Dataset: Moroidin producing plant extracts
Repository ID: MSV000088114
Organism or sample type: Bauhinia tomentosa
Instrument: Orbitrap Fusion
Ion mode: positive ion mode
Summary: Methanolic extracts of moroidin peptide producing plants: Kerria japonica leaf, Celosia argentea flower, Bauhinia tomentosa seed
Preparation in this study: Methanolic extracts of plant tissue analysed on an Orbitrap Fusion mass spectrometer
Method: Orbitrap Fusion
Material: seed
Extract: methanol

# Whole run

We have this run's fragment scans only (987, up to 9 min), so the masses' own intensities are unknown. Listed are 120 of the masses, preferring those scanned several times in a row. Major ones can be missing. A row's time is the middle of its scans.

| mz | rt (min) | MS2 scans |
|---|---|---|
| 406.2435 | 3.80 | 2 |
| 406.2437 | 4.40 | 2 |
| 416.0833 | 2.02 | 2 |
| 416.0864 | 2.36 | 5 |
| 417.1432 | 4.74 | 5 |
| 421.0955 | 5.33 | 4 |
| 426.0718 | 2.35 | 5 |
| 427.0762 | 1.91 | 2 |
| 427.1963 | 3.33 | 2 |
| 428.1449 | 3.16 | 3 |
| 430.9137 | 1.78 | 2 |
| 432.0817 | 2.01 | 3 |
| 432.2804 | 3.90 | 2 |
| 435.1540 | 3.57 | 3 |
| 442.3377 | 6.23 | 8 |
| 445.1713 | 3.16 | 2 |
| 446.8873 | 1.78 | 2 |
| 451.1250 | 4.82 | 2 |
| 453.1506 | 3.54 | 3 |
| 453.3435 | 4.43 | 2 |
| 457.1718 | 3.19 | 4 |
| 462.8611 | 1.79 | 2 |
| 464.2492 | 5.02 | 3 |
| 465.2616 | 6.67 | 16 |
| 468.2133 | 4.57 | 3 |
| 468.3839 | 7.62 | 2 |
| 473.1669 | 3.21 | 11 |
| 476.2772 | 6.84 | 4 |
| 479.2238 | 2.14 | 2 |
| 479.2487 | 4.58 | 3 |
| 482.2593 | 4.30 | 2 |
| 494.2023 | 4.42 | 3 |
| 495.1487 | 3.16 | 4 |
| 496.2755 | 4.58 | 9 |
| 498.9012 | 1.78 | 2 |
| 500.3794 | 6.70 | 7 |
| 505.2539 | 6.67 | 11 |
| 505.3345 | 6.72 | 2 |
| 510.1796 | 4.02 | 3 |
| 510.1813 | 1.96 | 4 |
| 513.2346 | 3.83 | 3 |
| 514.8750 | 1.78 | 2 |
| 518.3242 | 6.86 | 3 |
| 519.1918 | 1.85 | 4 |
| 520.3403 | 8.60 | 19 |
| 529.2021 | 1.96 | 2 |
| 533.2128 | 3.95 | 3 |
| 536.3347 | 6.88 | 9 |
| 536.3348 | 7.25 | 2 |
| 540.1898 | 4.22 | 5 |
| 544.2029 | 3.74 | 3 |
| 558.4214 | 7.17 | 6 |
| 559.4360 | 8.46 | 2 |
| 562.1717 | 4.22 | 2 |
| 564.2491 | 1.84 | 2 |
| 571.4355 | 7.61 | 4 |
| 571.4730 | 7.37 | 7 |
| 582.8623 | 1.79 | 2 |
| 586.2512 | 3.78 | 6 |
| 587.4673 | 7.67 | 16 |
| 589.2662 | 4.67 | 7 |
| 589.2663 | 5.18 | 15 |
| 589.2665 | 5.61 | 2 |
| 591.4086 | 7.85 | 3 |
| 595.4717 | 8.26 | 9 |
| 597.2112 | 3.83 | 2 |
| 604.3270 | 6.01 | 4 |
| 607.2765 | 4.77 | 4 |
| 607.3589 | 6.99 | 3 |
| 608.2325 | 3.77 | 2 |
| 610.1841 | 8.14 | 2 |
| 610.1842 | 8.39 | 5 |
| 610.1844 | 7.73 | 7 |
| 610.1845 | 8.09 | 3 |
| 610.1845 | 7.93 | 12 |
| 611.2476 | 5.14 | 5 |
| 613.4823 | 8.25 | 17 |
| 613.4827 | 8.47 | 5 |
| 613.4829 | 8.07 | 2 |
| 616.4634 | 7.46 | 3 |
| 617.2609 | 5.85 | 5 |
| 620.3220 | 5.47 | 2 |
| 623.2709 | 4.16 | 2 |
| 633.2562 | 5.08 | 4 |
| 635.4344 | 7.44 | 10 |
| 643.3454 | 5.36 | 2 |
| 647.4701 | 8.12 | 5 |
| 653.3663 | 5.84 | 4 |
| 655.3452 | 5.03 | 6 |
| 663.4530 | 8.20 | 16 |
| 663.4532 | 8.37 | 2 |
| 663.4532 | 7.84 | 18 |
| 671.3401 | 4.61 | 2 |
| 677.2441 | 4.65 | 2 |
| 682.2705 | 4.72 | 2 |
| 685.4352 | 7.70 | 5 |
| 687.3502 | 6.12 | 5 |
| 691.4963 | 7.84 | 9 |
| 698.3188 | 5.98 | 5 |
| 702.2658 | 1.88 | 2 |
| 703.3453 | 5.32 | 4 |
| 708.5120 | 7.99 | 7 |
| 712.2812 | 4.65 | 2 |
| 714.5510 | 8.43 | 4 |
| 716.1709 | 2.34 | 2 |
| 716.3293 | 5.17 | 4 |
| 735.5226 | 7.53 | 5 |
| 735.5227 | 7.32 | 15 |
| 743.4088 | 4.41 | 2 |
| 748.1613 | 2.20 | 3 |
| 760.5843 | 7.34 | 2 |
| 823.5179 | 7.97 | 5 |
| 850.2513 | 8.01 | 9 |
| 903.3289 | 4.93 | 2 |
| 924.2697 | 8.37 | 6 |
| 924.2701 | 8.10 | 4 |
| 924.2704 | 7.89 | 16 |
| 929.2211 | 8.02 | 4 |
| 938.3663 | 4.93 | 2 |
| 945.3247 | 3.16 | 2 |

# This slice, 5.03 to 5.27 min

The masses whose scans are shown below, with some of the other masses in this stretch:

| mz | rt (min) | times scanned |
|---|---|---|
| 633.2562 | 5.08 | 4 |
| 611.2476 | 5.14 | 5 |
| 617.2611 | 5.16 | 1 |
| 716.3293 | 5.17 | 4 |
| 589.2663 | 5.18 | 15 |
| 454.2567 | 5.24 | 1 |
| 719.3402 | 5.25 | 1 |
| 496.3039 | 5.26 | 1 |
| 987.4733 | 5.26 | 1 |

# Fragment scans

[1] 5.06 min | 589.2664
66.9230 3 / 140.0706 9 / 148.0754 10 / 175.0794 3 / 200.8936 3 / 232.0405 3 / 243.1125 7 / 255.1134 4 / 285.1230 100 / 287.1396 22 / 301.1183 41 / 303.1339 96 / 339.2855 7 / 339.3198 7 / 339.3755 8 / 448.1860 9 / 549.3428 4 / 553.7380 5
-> Ion C32H37N4O7+, likely [M+H]+ of C32H36N4O7; structure open. (p = 0.88). Likely class: Tetrapyrroles and derivatives.
Annotated peaks: 140.0706 = C7H10NO2+; 148.0754 = C9H10NO+; 243.1125 = C14H15N2O2+; 255.1134 = C15H15N2O2+; 285.1230 = C16H17N2O3+; 287.1396 = C16H19N2O3+; 301.1183 = C16H17N2O4+; 303.1339 = C16H19N2O4+; 448.1860 = C25H26N3O5+

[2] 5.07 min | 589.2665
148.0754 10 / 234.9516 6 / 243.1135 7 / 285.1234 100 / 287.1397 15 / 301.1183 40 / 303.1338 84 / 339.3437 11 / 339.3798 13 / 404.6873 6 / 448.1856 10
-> Ion C32H37N4O7+, likely [M+H]+ of C32H36N4O7; structure open. (p = 0.87).
Annotated peaks: 148.0754 = C9H10NO+; 243.1135 = C14H15N2O2+; 285.1234 = C16H17N2O3+; 287.1397 = C16H19N2O3+; 301.1183 = C16H17N2O4+; 303.1338 = C16H19N2O4+

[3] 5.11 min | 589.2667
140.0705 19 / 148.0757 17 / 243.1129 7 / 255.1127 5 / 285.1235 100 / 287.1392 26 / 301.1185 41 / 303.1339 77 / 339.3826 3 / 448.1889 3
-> Ion C32H37N4O7+, likely [M+H]+ of C32H36N4O7; structure open. (p = 0.89).
Annotated peaks: 140.0705 = C7H10NO2+; 148.0757 = C9H10NO+; 243.1129 = C14H15N2O2+; 255.1127 = C15H15N2O2+; 285.1235 = C16H17N2O3+; 287.1392 = C16H19N2O3+; 301.1185 = C16H17N2O4+; 303.1339 = C16H19N2O4+

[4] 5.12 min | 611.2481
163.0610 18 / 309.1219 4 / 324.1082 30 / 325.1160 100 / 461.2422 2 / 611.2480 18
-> Elutes with scan 1, and together they fit one molecule, C32H36N4O7, as [M+H]+ there and [M+Na]+ here. That would make the ion C32H36N4NaO7+.
Annotated peaks: 309.1219 = C16H18N2NaO3+; 324.1082 = C15H18NO7+; 325.1160 = C16H18N2NaO4+; 611.2480 = precursor

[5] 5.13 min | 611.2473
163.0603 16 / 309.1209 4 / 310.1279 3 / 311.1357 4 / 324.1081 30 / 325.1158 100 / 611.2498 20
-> Appears at about the same time as scan 1, and the two masses fit one molecule, C32H36N4O7, as [M+H]+ there and [M+Na]+ here. So this ion is probably C32H36N4NaO7+.
Annotated peaks: 163.0603 = C6H11O5+; 309.1209 = C16H18N2NaO3+; 324.1081 = C15H18NO7+; 325.1158 = C16H18N2NaO4+; 611.2498 = precursor

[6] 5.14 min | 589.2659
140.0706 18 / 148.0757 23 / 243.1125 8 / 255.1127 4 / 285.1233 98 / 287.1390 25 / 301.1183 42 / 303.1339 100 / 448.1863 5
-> Ion C32H37N4O7+, likely [M+H]+ of C32H36N4O7; structure open. (p = 0.89). Likely class: Tetrapyrroles and derivatives.
Annotated peaks: 140.0706 = C7H10NO2+; 148.0757 = C9H10NO+; 243.1125 = C14H15N2O2+; 255.1127 = C15H15N2O2+; 285.1233 = C16H17N2O3+; 287.1390 = C16H19N2O3+; 301.1183 = C16H17N2O4+; 303.1339 = C16H19N2O4+; 448.1863 = C25H26N3O5+

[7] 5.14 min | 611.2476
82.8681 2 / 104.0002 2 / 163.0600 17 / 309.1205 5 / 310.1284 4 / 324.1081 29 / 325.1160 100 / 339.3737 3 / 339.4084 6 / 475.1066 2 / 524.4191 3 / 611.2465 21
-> Comes out with scan 1, and together they fit one molecule, C32H36N4O7, as [M+H]+ there and [M+Na]+ here. That would make the ion C32H36N4NaO7+.
Annotated peaks: 324.1081 = C15H18NO7+; 325.1160 = C16H18N2NaO4+; 611.2465 = precursor

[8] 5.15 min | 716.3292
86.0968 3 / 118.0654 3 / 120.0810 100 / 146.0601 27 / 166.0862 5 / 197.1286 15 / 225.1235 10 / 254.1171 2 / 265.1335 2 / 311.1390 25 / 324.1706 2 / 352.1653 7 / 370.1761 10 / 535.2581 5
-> Ion C38H46N5O9+, likely [M+H]+ of C38H45N5O9; structure open. (p = 0.74).
Annotated peaks: 120.0810 = C8H10N+; 146.0601 = C9H8NO+; 166.0862 = C9H12NO2+; 197.1286 = C10H17N2O2+; 225.1235 = C11H17N2O3+; 311.1390 = C18H19N2O3+; 352.1653 = C20H22N3O3+; 370.1761 = C20H24N3O4+

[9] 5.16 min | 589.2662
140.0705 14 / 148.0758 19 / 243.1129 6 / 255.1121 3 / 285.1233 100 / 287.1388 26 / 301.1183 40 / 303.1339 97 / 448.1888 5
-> Ion C32H37N4O7+, likely [M+H]+ of C32H36N4O7; structure open. (p = 0.89).
Annotated peaks: 140.0705 = C7H10NO2+; 148.0758 = C9H10NO+; 243.1129 = C14H15N2O2+; 285.1233 = C16H17N2O3+; 287.1388 = C16H19N2O3+; 301.1183 = C16H17N2O4+; 303.1339 = C16H19N2O4+

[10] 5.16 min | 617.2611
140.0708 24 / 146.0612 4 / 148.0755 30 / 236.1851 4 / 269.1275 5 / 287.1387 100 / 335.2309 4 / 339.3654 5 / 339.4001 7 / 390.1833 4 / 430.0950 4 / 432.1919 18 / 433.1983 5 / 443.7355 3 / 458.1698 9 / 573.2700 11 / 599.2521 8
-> Ion C33H37N4O8+, likely [M+H]+ of C33H36N4O8; structure open. (p = 0.94).
Annotated peaks: 140.0708 = C7H10NO2+; 148.0755 = C9H10NO+; 287.1387 = C16H19N2O3+; 432.1919 = C25H26N3O4+; 433.1983 = C22H29N2O7+; 573.2700 = C32H37N4O6+ (loss of CO2); 599.2521 = C33H35N4O7+ (loss of H2O)

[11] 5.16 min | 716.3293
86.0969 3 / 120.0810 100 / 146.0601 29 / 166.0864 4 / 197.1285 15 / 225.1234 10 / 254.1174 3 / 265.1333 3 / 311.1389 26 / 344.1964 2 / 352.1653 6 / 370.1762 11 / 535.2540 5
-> Ion C38H46N5O9+, likely [M+H]+ of C38H45N5O9; structure open. (p = 0.74). Likely class: Polypeptides.
Annotated peaks: 120.0810 = C8H10N+; 146.0601 = C9H8NO+; 166.0864 = C9H12NO2+; 197.1285 = C10H17N2O2+; 225.1234 = C11H17N2O3+; 311.1389 = C18H19N2O3+; 352.1653 = C20H22N3O3+; 370.1762 = C20H24N3O4+; 535.2540 = C29H35N4O6+

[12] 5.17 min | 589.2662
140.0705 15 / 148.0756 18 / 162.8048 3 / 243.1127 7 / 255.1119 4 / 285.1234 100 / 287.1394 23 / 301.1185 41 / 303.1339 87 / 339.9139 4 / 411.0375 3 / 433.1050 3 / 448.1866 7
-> Ion C32H37N4O7+, likely [M+H]+ of C32H36N4O7; structure open. (p = 0.89).
Annotated peaks: 140.0705 = C7H10NO2+; 148.0756 = C9H10NO+; 243.1127 = C14H15N2O2+; 285.1234 = C16H17N2O3+; 287.1394 = C16H19N2O3+; 301.1185 = C16H17N2O4+; 303.1339 = C16H19N2O4+; 448.1866 = C25H26N3O5+

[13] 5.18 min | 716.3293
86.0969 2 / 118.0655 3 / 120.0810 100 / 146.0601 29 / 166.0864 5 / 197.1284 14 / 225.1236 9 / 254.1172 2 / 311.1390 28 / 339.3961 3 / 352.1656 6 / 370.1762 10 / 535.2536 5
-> Ion C38H46N5O9+, likely [M+H]+ of C38H45N5O9; structure open. (p = 0.74). Likely class: Polypeptides.
Annotated peaks: 120.0810 = C8H10N+; 146.0601 = C9H8NO+; 166.0864 = C9H12NO2+; 197.1284 = C10H17N2O2+; 225.1236 = C11H17N2O3+; 311.1390 = C18H19N2O3+; 352.1656 = C20H22N3O3+; 370.1762 = C20H24N3O4+

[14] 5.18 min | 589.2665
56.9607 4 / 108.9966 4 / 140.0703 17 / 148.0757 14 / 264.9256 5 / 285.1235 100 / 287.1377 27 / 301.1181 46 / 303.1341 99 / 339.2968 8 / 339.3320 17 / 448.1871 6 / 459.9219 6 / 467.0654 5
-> Ion C32H37N4O7+, likely [M+H]+ of C32H36N4O7; structure open. (p = 0.87). Likely class: Tetrapyrroles and derivatives.
Annotated peaks: 140.0703 = C7H10NO2+; 148.0757 = C9H10NO+; 285.1235 = C16H17N2O3+; 301.1181 = C16H17N2O4+; 303.1341 = C16H19N2O4+; 448.1871 = C25H26N3O5+

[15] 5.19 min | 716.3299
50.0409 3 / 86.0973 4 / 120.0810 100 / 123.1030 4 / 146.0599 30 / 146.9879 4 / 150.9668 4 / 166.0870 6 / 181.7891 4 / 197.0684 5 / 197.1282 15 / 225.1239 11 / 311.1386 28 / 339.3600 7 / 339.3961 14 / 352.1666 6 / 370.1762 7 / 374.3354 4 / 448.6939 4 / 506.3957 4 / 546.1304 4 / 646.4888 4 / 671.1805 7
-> Ion C38H46N5O9+, likely [M+H]+ of C38H45N5O9; structure open. (p = 0.72).
Annotated peaks: 86.0973 = C5H12N+; 120.0810 = C8H10N+; 146.0599 = C9H8NO+; 166.0870 = C9H12NO2+; 197.1282 = C10H17N2O2+; 225.1239 = C11H17N2O3+; 311.1386 = C18H19N2O3+; 352.1666 = C20H22N3O3+; 370.1762 = C20H24N3O4+

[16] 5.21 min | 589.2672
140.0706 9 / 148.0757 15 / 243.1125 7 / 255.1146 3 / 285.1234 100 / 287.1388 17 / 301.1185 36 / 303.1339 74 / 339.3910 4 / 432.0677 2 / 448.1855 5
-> Ion C32H37N4O7+, likely [M+H]+ of C32H36N4O7; structure open. (p = 0.89). Likely class: Tetrapyrroles and derivatives.
Annotated peaks: 140.0706 = C7H10NO2+; 148.0757 = C9H10NO+; 243.1125 = C14H15N2O2+; 285.1234 = C16H17N2O3+; 287.1388 = C16H19N2O3+; 301.1185 = C16H17N2O4+; 303.1339 = C16H19N2O4+

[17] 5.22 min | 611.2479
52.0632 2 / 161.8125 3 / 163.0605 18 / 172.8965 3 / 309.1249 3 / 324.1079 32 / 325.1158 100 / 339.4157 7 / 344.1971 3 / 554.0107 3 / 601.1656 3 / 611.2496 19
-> Appears at about the same time as scan 1, and the two masses fit one molecule, C32H36N4O7, as [M+H]+ there and [M+Na]+ here. So this ion is probably C32H36N4NaO7+.
Annotated peaks: 163.0605 = C6H11O5+; 324.1079 = C15H18NO7+; 325.1158 = C16H18N2NaO4+; 611.2496 = precursor

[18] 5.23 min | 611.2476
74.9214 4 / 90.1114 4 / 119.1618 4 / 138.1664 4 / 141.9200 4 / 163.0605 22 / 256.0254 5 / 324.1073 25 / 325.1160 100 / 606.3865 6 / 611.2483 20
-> Elutes with scan 1, and the two masses fit one molecule, C32H36N4O7, as [M+H]+ there and [M+Na]+ here. That would make the ion C32H36N4NaO7+.
Annotated peaks: 163.0605 = C6H11O5+; 324.1073 = C15H18NO7+; 325.1160 = C16H18N2NaO4+; 611.2483 = precursor

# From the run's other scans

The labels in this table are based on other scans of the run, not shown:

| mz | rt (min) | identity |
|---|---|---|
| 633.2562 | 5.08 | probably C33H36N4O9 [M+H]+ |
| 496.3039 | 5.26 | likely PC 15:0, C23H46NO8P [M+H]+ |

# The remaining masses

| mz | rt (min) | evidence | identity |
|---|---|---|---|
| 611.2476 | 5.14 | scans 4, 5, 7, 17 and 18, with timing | probably [M+Na]+ of the molecule that gives 589.2663 (C32H36N4O7) |
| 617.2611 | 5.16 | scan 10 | probably C33H36N4O8 [M+H]+ |
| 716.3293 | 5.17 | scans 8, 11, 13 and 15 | probably C38H45N5O9 [M+H]+ |
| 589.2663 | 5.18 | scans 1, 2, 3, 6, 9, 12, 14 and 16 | probably C32H36N4O7 [M+H]+ |
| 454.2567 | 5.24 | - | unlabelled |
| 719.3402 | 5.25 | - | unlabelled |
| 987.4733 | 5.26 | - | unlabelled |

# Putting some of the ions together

- At 5.18 min, 2 masses probably come from one molecule, C32H36N4O7: 589.2663 [M+H]+ and 611.2476 [M+Na]+.